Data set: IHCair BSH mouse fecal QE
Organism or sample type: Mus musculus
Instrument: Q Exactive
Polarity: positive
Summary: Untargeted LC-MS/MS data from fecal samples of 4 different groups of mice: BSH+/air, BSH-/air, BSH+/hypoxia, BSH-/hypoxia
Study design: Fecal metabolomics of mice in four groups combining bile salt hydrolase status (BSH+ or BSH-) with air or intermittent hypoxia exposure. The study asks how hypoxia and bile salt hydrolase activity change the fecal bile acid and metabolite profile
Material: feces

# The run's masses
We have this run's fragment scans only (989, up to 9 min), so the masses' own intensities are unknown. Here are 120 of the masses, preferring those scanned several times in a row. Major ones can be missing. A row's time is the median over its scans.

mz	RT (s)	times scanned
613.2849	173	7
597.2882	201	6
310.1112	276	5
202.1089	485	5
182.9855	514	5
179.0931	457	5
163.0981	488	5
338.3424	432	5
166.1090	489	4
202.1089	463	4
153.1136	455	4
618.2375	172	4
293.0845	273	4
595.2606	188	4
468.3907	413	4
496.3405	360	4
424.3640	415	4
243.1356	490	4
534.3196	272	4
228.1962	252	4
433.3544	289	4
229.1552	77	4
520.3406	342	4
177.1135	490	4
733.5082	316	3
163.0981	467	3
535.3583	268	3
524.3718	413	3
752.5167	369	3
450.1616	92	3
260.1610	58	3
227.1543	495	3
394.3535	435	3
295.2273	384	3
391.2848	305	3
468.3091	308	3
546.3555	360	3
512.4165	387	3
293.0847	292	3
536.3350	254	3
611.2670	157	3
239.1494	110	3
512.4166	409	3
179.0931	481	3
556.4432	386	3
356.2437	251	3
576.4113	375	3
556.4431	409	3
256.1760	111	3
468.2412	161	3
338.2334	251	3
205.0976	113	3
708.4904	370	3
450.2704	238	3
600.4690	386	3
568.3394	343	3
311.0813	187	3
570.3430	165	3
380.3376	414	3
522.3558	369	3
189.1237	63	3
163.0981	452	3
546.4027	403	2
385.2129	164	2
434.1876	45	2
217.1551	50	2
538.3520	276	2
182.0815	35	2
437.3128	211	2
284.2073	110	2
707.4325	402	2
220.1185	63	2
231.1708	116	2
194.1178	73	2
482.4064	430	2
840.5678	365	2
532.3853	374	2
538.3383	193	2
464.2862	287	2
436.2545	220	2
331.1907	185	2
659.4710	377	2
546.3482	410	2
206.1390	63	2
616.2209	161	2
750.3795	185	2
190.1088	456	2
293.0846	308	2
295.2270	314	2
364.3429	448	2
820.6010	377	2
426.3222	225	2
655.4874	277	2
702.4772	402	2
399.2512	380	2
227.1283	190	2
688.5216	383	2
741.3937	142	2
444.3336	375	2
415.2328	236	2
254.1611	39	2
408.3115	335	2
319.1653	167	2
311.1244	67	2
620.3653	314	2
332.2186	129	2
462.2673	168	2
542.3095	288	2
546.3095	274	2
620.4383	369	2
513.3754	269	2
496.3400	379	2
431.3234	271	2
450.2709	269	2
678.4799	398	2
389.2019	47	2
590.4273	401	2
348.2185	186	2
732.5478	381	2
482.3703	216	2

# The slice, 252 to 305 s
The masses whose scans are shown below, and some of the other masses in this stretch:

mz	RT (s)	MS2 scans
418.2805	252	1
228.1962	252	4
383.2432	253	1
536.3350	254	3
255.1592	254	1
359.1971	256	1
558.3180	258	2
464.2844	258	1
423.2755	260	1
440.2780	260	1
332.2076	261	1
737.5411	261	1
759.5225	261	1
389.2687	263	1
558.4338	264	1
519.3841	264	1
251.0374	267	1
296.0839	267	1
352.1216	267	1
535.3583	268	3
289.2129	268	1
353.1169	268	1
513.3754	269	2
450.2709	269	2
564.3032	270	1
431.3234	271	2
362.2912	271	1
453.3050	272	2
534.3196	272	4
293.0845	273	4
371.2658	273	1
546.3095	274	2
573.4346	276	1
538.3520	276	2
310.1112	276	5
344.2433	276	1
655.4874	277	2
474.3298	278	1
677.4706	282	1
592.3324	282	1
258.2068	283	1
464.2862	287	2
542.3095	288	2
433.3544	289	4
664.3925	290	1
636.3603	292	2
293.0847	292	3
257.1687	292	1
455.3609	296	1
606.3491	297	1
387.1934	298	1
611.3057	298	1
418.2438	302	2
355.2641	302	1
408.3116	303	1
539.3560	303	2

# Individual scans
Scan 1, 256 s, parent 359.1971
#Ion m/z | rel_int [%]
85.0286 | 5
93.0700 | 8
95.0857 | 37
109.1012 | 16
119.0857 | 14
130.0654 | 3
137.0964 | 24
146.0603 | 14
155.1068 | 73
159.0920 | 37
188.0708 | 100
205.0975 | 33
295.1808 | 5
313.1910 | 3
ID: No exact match. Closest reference: 3-hydroxynonanoyl tryptophan, CCCCCCC(O)CC(=O)NC(Cc1c[nH]c2ccccc12)C(=O)O ([M+H]+ 361.2122), shifted by -2.0157 (-H2). That gives C20H26N2O4 ([M+H]+). The link is tentative.
Annotated peaks:
- 313.1910 = C19H25N2O2+ loss of CH2O2
- 295.1808 = C19H23N2O+ loss of CH2O2 + H2O
- 205.0975 = C11H13N2O2+
- 188.0708 = C11H10NO2+
- 159.0920 = C10H11N2+
- 146.0603 = C9H8NO+
- 137.0964 = C9H13O+
- 130.0654 = C9H8N+
- 119.0857 = C9H11+
- 109.1012 = C8H13+
- 95.0857 = C7H11+
- 93.0700 = C7H9+

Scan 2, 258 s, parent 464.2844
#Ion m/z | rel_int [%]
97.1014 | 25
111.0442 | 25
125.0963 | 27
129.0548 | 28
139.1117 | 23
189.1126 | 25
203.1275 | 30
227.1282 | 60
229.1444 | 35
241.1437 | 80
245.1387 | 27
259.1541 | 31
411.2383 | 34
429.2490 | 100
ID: Ion formula probably C22H42NO9+.
Annotated peaks:
- 429.2490 = C22H37O8+ loss of H2O + NH3
- 411.2383 = C22H35O7+ loss of 2 H2O + NH3
- 259.1541 = C13H23O5+
- 245.1387 = C12H21O5+
- 241.1437 = C13H21O4+
- 229.1444 = C12H21O4+
- 227.1282 = C12H19O4+
- 203.1275 = C10H19O4+
- 189.1126 = C9H17O4+
- 139.1117 = C9H15O+
- 129.0548 = C6H9O3+
- 125.0963 = C8H13O+
- 111.0442 = C6H7O2+
- 97.1014 = C7H13+

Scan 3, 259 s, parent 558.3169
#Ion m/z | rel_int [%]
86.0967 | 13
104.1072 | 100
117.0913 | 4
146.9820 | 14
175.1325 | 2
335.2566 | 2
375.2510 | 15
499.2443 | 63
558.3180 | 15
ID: C26H50NNaO8P+; most likely C26H50NO8P as [M+Na]+. No structure assigned. Likely class: Glycerophospholipids.
Annotated peaks:
- 558.3180 = C26H50NNaO8P+ precursor
- 499.2443 = C23H41NaO8P+ loss of C3H9N
- 375.2510 = C21H36NaO4+
- 146.9820 = C2H5NaO4P+
- 117.0913 = C6H13O2+
- 104.1072 = C5H14NO+
- 86.0967 = C5H12N+

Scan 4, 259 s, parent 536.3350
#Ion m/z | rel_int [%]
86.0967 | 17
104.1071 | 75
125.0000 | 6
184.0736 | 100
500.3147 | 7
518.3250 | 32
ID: Appears at about the same time as scan 3, and the two masses fit one molecule, C26H50NO8P, as [M+Na]+ there and [M+H]+ here. Tentatively the lipid LPC 18:2;O (C26H50NO8P, [M+H]+).
Annotated peaks:
- 518.3250 = C26H49NO7P+ loss of H2O
- 500.3147 = C26H47NO6P+ loss of 2 H2O
- 184.0736 = C5H15NO4P+
- 125.0000 = C2H6O4P+
- 104.1071 = C5H14NO+
- 86.0967 = C5H12N+

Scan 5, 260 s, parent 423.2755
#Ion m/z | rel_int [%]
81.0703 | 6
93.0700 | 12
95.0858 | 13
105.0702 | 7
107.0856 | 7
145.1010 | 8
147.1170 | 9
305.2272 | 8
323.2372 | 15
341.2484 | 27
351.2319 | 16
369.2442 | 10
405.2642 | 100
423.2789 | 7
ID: C24H39O6+; most likely C24H38O6 as [M+H]+. No structure assigned.
Annotated peaks:
- 423.2789 = C24H39O6+ precursor
- 405.2642 = C24H37O5+ loss of H2O
- 369.2442 = C24H33O3+ loss of 3 H2O
- 351.2319 = C24H31O2+
- 341.2484 = C23H33O2+
- 323.2372 = C23H31O+
- 305.2272 = C23H29+
- 147.1170 = C11H15+
- 145.1010 = C11H13+
- 107.0856 = C8H11+
- 105.0702 = C8H9+
- 95.0858 = C7H11+
- 93.0700 = C7H9+
- 81.0703 = C6H9+

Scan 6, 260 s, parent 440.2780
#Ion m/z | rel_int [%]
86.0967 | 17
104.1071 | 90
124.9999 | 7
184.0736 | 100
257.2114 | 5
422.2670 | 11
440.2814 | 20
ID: [M+H]+ of LPC 12:0, C20H42NO7P (rule-based lipid annotation).
Annotated peaks:
- 440.2814 = C20H43NO7P+ precursor
- 422.2670 = C20H41NO6P+ loss of H2O
- 257.2114 = C15H29O3+
- 184.0736 = C5H15NO4P+
- 124.9999 = C2H6O4P+
- 104.1071 = C5H14NO+
- 86.0967 = C5H12N+

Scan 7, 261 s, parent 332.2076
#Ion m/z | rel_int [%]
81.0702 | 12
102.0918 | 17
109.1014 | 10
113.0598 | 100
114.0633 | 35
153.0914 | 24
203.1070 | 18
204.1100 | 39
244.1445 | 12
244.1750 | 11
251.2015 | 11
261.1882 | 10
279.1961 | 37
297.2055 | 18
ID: Low-mass fragments fit 113.0598 C6H9O2+, 109.1014 C8H13+, 102.0918 C5H12NO+, 81.0702 C6H9+.

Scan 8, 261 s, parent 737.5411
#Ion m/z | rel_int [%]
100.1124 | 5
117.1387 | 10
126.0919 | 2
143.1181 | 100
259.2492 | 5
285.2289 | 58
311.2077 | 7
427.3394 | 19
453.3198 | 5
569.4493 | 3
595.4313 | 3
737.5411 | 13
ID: Low-mass fragments fit 143.1181 C7H15N2O+, 117.1387 C6H17N2+, 100.1124 C6H14N+.

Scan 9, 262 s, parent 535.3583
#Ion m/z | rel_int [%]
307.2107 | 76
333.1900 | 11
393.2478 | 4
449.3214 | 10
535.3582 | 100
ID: C25H48N6NaO5+; most likely C25H48N6O5 as [M+Na]+. No structure assigned.
Annotated peaks:
- 535.3582 = C25H48N6NaO5+ precursor
- 449.3214 = C21H42N6NaO3+ loss of C4H6O2
- 393.2478 = C18H34N4NaO4+
- 307.2107 = C14H28N4NaO2+
Possible structures for C25H48N6O5 [M+Na]+ (probability):
- CC(C)OC(=O)NCCCCCCNC(=O)NCCCCCCNC(=O)NCCCCCCN=C=O (in silico) 14%
- not listed 86%

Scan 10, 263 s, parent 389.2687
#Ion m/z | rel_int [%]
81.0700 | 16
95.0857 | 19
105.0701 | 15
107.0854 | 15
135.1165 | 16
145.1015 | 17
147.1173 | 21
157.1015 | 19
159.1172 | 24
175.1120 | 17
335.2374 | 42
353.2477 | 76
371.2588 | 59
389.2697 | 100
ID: C24H37O4+; most likely C24H40O6 as [M+H-2H2O]+. No structure assigned.
Annotated peaks:
- 389.2697 = C24H37O4+ precursor
- 371.2588 = C24H35O3+ loss of H2O
- 353.2477 = C24H33O2+ loss of 2 H2O
- 335.2374 = C24H31O+ loss of 3 H2O
- 175.1120 = C12H15O+
- 159.1172 = C12H15+
- 157.1015 = C12H13+
- 147.1173 = C11H15+
- 145.1015 = C11H13+
- 135.1165 = C10H15+
- 107.0854 = C8H11+
- 105.0701 = C8H9+
- 95.0857 = C7H11+
- 81.0700 = C6H9+
Possible structures (probability):
- 3beta,7alpha,12alpha-Trihydroxychol-5-en-24-oic Acid, CC(CCC(=O)O)C1CCC2C3C(O)C=C4CC(O)CCC4(C)C3CC(O)C12C as [M+H-H2O]+ 11%
- CC(CCC(=O)O)C1CCC2C3C(O)C(O)C4CC(O)CCC4(C)C3CC(O)C12C as [M+H-2H2O]+ 5%
- CC(CCC(=O)O)C1CCC2C3C(=O)C(O)C4CC(O)CCC4(C)C3CCC12C as [M+H-H2O]+ 4%
- not listed 80%

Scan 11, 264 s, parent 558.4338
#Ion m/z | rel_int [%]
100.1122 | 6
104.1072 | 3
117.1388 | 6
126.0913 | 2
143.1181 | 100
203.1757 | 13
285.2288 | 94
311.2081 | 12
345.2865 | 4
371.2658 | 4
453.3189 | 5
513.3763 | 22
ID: Neutral losses: C2H7N to 513.3763. Low-mass fragments fit 143.1181 C7H15N2O+, 117.1388 C6H17N2+, 100.1122 C6H14N+.

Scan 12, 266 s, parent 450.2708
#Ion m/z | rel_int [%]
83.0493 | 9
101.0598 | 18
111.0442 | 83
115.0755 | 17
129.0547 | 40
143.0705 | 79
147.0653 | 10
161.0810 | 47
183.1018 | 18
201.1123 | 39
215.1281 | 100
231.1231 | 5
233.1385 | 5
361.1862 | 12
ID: C21H40NO9+; most likely C21H36O9 as [M+NH4]+. No structure assigned.
Annotated peaks:
- 361.1862 = C17H29O8+ loss of C4H11NO
- 233.1385 = C11H21O5+
- 231.1231 = C11H19O5+
- 215.1281 = C11H19O4+
- 201.1123 = C10H17O4+
- 183.1018 = C10H15O3+
- 161.0810 = C7H13O4+
- 147.0653 = C6H11O4+
- 143.0705 = C7H11O3+
- 129.0547 = C6H9O3+
- 115.0755 = C6H11O2+
- 111.0442 = C6H7O2+
- 101.0598 = C5H9O2+
- 83.0493 = C5H7O+

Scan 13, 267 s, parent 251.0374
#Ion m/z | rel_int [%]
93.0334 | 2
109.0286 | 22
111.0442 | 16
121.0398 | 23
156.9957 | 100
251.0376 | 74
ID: Bisphenol S, C12H10O4S, [M+H]+, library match (level 2). SMILES O=S(=O)(c1ccc(O)cc1)c1ccc(O)cc1.
Annotated peaks:
- 251.0376 = C12H11O4S+ precursor
- 156.9957 = C6H5O3S+ (piece *S(=O)(=O)c1ccc(O)cc1)
- 111.0442 = C6H7O2+
- 109.0286 = C6H5O2+
- 93.0334 = C6H5O+ (piece *c1ccc(O)cc1)

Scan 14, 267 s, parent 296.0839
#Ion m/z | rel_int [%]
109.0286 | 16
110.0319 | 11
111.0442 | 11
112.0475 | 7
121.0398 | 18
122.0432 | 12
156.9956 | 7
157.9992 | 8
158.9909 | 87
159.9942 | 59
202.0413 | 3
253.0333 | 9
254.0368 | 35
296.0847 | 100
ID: Neutral losses: C3H6 to 254.0368. Low-mass fragments fit 111.0442 C6H7O2+, 109.0286 C6H5O2+.

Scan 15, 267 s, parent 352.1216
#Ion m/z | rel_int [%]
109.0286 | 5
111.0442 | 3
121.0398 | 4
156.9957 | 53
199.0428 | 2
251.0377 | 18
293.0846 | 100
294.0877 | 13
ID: Tentative formulas, best first: C17H22NO5S+ 0.49; C19H19N3O2P+ 0.09.

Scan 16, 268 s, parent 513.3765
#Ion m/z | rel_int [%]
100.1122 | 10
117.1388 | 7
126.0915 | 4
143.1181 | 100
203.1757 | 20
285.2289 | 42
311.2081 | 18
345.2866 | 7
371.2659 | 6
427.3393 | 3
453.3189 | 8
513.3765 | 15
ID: Comes out with scan 9, and together they fit one molecule, C25H48N6O5, as [M+Na]+ there and [M+H]+ here. So this ion is probably C25H49N6O5+.
Annotated peaks:
- 513.3765 = C25H49N6O5+ precursor
- 453.3189 = C22H41N6O4+ loss of C3H8O
- 371.2659 = C18H35N4O4+
- 345.2866 = C17H37N4O3+
- 311.2081 = C15H27N4O3+
- 285.2289 = C14H29N4O2+
- 203.1757 = C10H23N2O2+
- 143.1181 = C7H15N2O+
- 117.1388 = C6H17N2+
- 100.1122 = C6H14N+

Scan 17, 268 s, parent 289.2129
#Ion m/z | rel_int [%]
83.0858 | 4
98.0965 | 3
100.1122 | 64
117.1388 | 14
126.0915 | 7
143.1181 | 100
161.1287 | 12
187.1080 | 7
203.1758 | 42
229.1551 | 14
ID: C14H29N2O4+; most likely C14H28N2O4 as [M+H]+. No structure assigned.
Annotated peaks:
- 229.1551 = C11H21N2O3+ loss of C3H8O
- 203.1758 = C10H23N2O2+ loss of C4H6O2
- 187.1080 = C8H15N2O3+
- 161.1287 = C7H17N2O2+
- 143.1181 = C7H15N2O+
- 126.0915 = C7H12NO+
- 117.1388 = C6H17N2+
- 100.1122 = C6H14N+
- 83.0858 = C6H11+
Possible structures for C14H28N2O4 [M+H]+ (probability):
- CC(C)OC(=O)NCCCCCCNC(=O)OC(C)C 19%
- not listed 81%

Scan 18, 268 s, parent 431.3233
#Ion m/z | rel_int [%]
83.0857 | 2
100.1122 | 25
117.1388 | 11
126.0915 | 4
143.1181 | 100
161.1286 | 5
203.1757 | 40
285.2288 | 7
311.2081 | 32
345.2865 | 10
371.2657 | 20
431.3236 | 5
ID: C21H43N4O5+; most likely C21H42N4O5 as [M+H]+. No structure assigned.
Annotated peaks:
- 431.3236 = C21H43N4O5+ precursor
- 371.2657 = C18H35N4O4+ loss of C3H8O
- 345.2865 = C17H37N4O3+ loss of C4H6O2
- 285.2288 = C14H29N4O2+
- 203.1757 = C10H23N2O2+
- 161.1286 = C7H17N2O2+
- 143.1181 = C7H15N2O+
- 126.0915 = C7H12NO+
- 117.1388 = C6H17N2+
- 100.1122 = C6H14N+

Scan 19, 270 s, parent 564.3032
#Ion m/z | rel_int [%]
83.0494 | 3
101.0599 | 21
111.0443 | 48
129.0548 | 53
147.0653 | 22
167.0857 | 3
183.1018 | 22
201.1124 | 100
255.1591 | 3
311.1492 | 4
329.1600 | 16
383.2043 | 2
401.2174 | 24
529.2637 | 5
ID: C26H46NO12+; most likely C26H42O12 as [M+NH4]+. No structure assigned.
Annotated peaks:
- 529.2637 = C26H41O11+ loss of H2O + NH3
- 401.2174 = C20H33O8+
- 329.1600 = C16H25O7+
- 311.1492 = C16H23O6+
- 201.1124 = C10H17O4+
- 183.1018 = C10H15O3+
- 147.0653 = C6H11O4+
- 129.0548 = C6H9O3+
- 111.0443 = C6H7O2+
- 101.0599 = C5H9O2+
Possible structures for C26H42O12 [M+NH4]+ (probability):
- O=C(O)CCCCC(=O)OCCCCOC(=O)CCCCC(=O)OCCCCOC(=O)CCCCC(=O)O (in silico) 18%
- not listed 82%

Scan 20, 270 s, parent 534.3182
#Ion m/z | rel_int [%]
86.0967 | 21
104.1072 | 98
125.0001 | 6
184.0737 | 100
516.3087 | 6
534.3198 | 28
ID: Probably PC 18:2, C26H48NO8P, as [M+H]+.
Annotated peaks:
- 534.3198 = C26H49NO8P+ precursor
- 516.3087 = C26H47NO7P+ loss of H2O
- 184.0737 = C5H15NO4P+
- 125.0001 = C2H6O4P+
- 104.1072 = C5H14NO+
- 86.0967 = C5H12N+

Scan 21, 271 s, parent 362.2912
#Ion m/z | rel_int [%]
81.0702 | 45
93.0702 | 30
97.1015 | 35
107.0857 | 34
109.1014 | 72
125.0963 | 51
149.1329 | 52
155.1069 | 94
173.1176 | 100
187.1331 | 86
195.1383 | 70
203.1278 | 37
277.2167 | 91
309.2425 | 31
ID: C19H40NO5+; most likely C19H36O5 as [M+NH4]+. No structure assigned.
Annotated peaks:
- 309.2425 = C19H33O3+ loss of 2 H2O + NH3
- 277.2167 = C18H29O2+
- 203.1278 = C10H19O4+
- 195.1383 = C12H19O2+
- 187.1331 = C10H19O3+
- 173.1176 = C9H17O3+
- 155.1069 = C9H15O2+
- 149.1329 = C11H17+
- 125.0963 = C8H13O+
- 109.1014 = C8H13+
- 107.0857 = C8H11+
- 97.1015 = C7H13+
- 93.0702 = C7H9+
- 81.0702 = C6H9+

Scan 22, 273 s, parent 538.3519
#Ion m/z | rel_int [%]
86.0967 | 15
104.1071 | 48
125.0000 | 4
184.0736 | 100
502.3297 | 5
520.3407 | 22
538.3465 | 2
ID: Lipid LPC 18:1;O (C26H52NO8P, [M+H]+); chains and positions are not fixed.
Annotated peaks:
- 538.3465 = C26H53NO8P+ precursor
- 520.3407 = C26H51NO7P+ loss of H2O
- 502.3297 = C26H49NO6P+ loss of 2 H2O
- 184.0736 = C5H15NO4P+
- 104.1071 = C5H14NO+
- 86.0967 = C5H12N+

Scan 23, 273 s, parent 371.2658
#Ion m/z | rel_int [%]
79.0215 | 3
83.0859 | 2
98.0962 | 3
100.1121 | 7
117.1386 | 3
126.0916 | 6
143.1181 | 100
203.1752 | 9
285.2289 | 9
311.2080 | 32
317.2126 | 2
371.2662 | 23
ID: Tentative formulas, best first: C18H35N4O4+ 0.70. Top candidate: [M+H]+ of C18H34N4O4. If C18H35N4O4+: fragment formulas: 311.2080 C15H27N4O3+, 285.2289 C14H29N4O2+, 203.1752 C10H23N2O2+, 143.1181 C7H15N2O+, 126.0916 C7H12NO+, 100.1121 C6H14N+.

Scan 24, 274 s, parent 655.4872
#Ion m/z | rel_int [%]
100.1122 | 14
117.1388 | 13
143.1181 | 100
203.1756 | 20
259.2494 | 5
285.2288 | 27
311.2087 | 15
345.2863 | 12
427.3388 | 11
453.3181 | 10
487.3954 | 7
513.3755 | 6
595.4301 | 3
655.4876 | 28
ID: Low-mass fragments fit 143.1181 C7H15N2O+, 117.1388 C6H17N2+, 100.1122 C6H14N+.

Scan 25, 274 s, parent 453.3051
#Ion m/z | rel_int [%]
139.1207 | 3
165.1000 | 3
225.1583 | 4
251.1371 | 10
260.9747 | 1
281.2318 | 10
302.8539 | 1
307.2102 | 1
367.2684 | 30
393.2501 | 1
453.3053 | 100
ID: Comes out with scan 18, and together they fit one molecule, C21H42N4O5, as [M+H]+ there and [M+Na]+ here. That would make the ion C21H42N4NaO5+.
Annotated peaks:
- 453.3053 = C21H42N4NaO5+ precursor
- 367.2684 = C17H36N4NaO3+ loss of C4H6O2
- 307.2102 = C14H28N4NaO2+
- 281.2318 = C13H30N4NaO+
- 251.1371 = C11H20N2NaO3+
- 225.1583 = C10H22N2NaO2+
- 165.1000 = C7H14N2NaO+
- 139.1207 = C6H16N2Na+

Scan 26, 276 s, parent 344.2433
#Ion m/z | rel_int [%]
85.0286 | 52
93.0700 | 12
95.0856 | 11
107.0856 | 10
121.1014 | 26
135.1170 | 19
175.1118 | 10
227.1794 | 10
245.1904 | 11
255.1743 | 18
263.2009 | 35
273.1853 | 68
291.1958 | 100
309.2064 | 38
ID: Ion formula C18H34NO5+; adduct and structure open.
Annotated peaks:
- 309.2064 = C18H29O4+ loss of H2O + NH3
- 291.1958 = C18H27O3+ loss of 2 H2O + NH3
- 273.1853 = C18H25O2+
- 263.2009 = C17H27O2+
- 255.1743 = C18H23O+
- 245.1904 = C17H25O+
- 227.1794 = C17H23+
- 175.1118 = C12H15O+
- 135.1170 = C10H15+
- 121.1014 = C9H13+
- 107.0856 = C8H11+
- 95.0856 = C7H11+
- 93.0700 = C7H9+
- 85.0286 = C4H5O2+

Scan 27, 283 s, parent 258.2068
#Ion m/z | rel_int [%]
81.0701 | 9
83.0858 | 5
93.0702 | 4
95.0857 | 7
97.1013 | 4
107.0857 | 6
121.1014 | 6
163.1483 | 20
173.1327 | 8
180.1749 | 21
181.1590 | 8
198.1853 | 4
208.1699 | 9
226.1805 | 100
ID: C14H28NO3+; most likely C14H27NO3 as [M+H]+. No structure assigned. Likely class: Fatty Acyls.
Annotated peaks:
- 226.1805 = C13H24NO2+ loss of CH4O
- 208.1699 = C13H22NO+
- 181.1590 = C12H21O+ loss of C2H7NO2
- 180.1749 = C12H22N+ loss of C2H6O3
- 173.1327 = C13H17+
- 163.1483 = C12H19+
- 121.1014 = C9H13+
- 107.0857 = C8H11+
- 97.1013 = C7H13+
- 95.0857 = C7H11+
- 83.0858 = C6H11+
- 81.0701 = C6H9+
Possible structures for C14H27NO3 [M+H]+ (probability):
- COC(=O)CCCCCCCCCCCC(N)=O (in silico) 9%
- 14-amino-14-oxotetradecanoic acid, NC(=O)CCCCCCCCCCCCC(=O)O (in silico) 3%
- not listed 88%

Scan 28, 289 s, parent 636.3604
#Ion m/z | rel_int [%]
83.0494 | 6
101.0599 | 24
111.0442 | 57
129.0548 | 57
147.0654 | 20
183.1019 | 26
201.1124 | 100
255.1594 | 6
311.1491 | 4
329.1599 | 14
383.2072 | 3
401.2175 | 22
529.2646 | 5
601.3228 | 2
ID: C30H54NO13+; most likely C30H50O13 as [M+NH4]+. No structure assigned.
Annotated peaks:
- 401.2175 = C20H33O8+
- 329.1599 = C16H25O7+
- 255.1594 = C14H23O4+
- 201.1124 = C10H17O4+
- 183.1019 = C10H15O3+
- 147.0654 = C6H11O4+
- 129.0548 = C6H9O3+
- 111.0442 = C6H7O2+
- 101.0599 = C5H9O2+
- 83.0494 = C5H7O+
Possible structures for C30H50O13 [M+NH4]+ (probability):
- O=C(O)CCCCC(=O)OCCCCOC(=O)CCCCC(=O)OCCCCOC(=O)CCCCC(=O)OCCCCO (in silico) 19%
- not listed 81%

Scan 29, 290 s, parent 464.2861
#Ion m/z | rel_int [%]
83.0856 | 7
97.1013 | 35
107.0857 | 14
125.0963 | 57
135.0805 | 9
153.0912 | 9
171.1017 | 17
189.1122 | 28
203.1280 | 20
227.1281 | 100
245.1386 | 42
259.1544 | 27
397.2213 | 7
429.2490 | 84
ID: C22H42NO9+; most likely C22H38O9 as [M+NH4]+. No structure assigned.
Annotated peaks:
- 429.2490 = C22H37O8+ loss of H2O + NH3
- 397.2213 = C21H33O7+
- 259.1544 = C13H23O5+
- 245.1386 = C12H21O5+
- 227.1281 = C12H19O4+
- 203.1280 = C10H19O4+
- 189.1122 = C9H17O4+
- 171.1017 = C9H15O3+
- 153.0912 = C9H13O2+
- 135.0805 = C9H11O+
- 125.0963 = C8H13O+
- 107.0857 = C8H11+
- 97.1013 = C7H13+
- 83.0856 = C6H11+
Possible structures for C22H38O9 [M+NH4]+ (probability):
- COC(=O)CCCCCCCC(=O)OCC(O)COC(=O)CCCCCCCC(=O)O (in silico) 5%
- COC(=O)CCCCCCCC(=O)OC(CO)COC(=O)CCCCCCCC(=O)O (in silico) 4%
- COC(=O)CCCCCCCC(=O)OCC(CO)OC(=O)CCCCCCCC(=O)O (in silico) 4%
- not listed 87%

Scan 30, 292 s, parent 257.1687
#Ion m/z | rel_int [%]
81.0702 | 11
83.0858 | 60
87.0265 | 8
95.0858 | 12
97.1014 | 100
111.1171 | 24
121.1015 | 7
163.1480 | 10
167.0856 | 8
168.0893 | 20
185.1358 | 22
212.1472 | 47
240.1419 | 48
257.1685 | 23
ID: Ion formula C13H25N2OS+; adduct and structure open.
Annotated peaks:
- 257.1685 = C13H25N2OS+ precursor
- 240.1419 = C13H22NOS+ loss of NH3
- 212.1472 = C12H22NS+ loss of CH3NO
- 185.1358 = C11H21S+ loss of C2H4N2O
- 163.1480 = C12H19+ loss of CH6N2OS
- 121.1015 = C9H13+
- 111.1171 = C8H15+
- 97.1014 = C7H13+
- 95.0858 = C7H11+
- 87.0265 = C4H7S+
- 83.0858 = C6H11+
- 81.0702 = C6H9+

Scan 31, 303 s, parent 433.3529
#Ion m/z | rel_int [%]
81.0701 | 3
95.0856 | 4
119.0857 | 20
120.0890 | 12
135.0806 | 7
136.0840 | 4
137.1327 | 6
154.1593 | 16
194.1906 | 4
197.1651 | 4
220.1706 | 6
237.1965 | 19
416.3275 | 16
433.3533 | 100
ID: Ion formula probably C25H45N4O2+. A better scan would help confirm this.
Annotated peaks:
- 433.3533 = C25H45N4O2+ precursor
- 416.3275 = C25H42N3O2+ loss of NH3
- 237.1965 = C14H25N2O+
- 220.1706 = C14H22NO+
- 197.1651 = C11H21N2O+
- 194.1906 = C13H24N+
- 154.1593 = C10H20N+
- 137.1327 = C10H17+
- 135.0806 = C9H11O+
- 119.0857 = C9H11+
- 95.0856 = C7H11+
- 81.0701 = C6H9+

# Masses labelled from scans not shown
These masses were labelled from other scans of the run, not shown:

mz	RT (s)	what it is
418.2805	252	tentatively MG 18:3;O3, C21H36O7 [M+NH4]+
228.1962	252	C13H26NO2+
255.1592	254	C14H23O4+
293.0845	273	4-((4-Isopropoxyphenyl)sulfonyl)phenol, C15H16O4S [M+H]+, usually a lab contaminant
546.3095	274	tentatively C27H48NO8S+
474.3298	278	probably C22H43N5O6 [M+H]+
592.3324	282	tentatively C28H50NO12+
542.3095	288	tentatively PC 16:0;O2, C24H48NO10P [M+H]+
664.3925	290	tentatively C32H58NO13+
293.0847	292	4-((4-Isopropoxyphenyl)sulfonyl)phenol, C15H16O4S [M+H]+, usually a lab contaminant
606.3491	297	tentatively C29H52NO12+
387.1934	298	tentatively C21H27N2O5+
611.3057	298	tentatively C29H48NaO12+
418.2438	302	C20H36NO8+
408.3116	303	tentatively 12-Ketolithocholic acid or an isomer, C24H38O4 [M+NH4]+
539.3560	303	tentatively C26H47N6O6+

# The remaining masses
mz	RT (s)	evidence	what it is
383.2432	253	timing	probably [M+H-H2O]+ of the molecule that gives 418.2805 (tentatively MG 18:3;O3)
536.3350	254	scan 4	tentatively LPC 18:2;O, C26H50NO8P [M+H]+
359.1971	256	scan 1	probably C20H26N2O4 [M+H]+
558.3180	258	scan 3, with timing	probably [M+Na]+ of the molecule that gives 536.3350 (tentatively LPC 18:2;O)
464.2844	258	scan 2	tentatively C22H42NO9+
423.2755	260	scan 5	probably C24H38O6 [M+H]+
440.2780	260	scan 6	LPC 12:0, C20H42NO7P [M+H]+
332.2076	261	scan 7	not assigned
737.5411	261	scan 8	not assigned
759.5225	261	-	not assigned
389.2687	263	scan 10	probably C24H40O6 [M+H-2H2O]+
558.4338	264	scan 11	not assigned
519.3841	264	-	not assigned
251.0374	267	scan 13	putatively Bisphenol S, C12H10O4S [M+H]+, usually a lab contaminant
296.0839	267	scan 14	not assigned
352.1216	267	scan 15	not assigned
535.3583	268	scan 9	probably C25H48N6O5 [M+Na]+
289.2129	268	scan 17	probably C14H28N2O4 [M+H]+
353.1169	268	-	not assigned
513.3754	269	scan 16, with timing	probably [M+H]+ of the molecule that gives 535.3583 (C25H48N6O5)
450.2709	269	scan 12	probably C21H36O9 [M+NH4]+
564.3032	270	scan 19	probably C26H42O12 [M+NH4]+
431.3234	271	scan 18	probably C21H42N4O5 [M+H]+
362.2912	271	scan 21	probably C19H36O5 [M+NH4]+
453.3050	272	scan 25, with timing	probably [M+Na]+ of the molecule that gives 431.3234 (C21H42N4O5)
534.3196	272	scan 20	likely PC 18:2, C26H48NO8P [M+H]+
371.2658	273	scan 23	not assigned
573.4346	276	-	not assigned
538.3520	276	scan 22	LPC 18:1;O, C26H52NO8P [M+H]+
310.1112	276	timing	probably [M+NH4]+ of the molecule that gives 293.0845 (4-((4-Isopropoxyphenyl)sulfonyl)phenol), usually a lab contaminant
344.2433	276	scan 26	C18H34NO5+
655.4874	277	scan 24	not assigned
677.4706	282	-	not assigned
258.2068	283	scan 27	probably C14H27NO3 [M+H]+
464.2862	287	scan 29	probably C22H38O9 [M+NH4]+
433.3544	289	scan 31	tentatively C25H45N4O2+
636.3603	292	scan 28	probably C30H50O13 [M+NH4]+
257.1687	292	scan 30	C13H25N2OS+
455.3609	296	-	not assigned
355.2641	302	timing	probably [M+H-2H2O]+ of the molecule that gives 408.3116 (tentatively 12-Ketolithocholic acid or an isomer)

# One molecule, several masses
- At 252 s, 2 masses probably come from one molecule, tentatively MG 18:3;O3 (C21H36O7): 418.2805 [M+NH4]+ and 383.2432 [M+H-H2O]+.
- At 254 s, 2 masses probably come from one molecule, tentatively LPC 18:2;O (C26H50NO8P): 536.3350 [M+H]+ and 558.3180 [M+Na]+.
- At 268 s, 2 masses probably come from one molecule, C25H48N6O5: 535.3583 [M+Na]+ and 513.3754 [M+H]+.
- At 271 s, 2 masses probably come from one molecule, C21H42N4O5: 431.3234 [M+H]+ and 453.3050 [M+Na]+.
- At 273 s, 2 masses probably come from one molecule, 4-((4-Isopropoxyphenyl)sulfonyl)phenol (C15H16O4S), usually a lab contaminant: 293.0845 [M+H]+ and 310.1112 [M+NH4]+.
- At 303 s, 2 masses probably come from one molecule, tentatively 12-Ketolithocholic acid or an isomer (C24H38O4): 408.3116 [M+NH4]+ and 355.2641 [M+H-2H2O]+.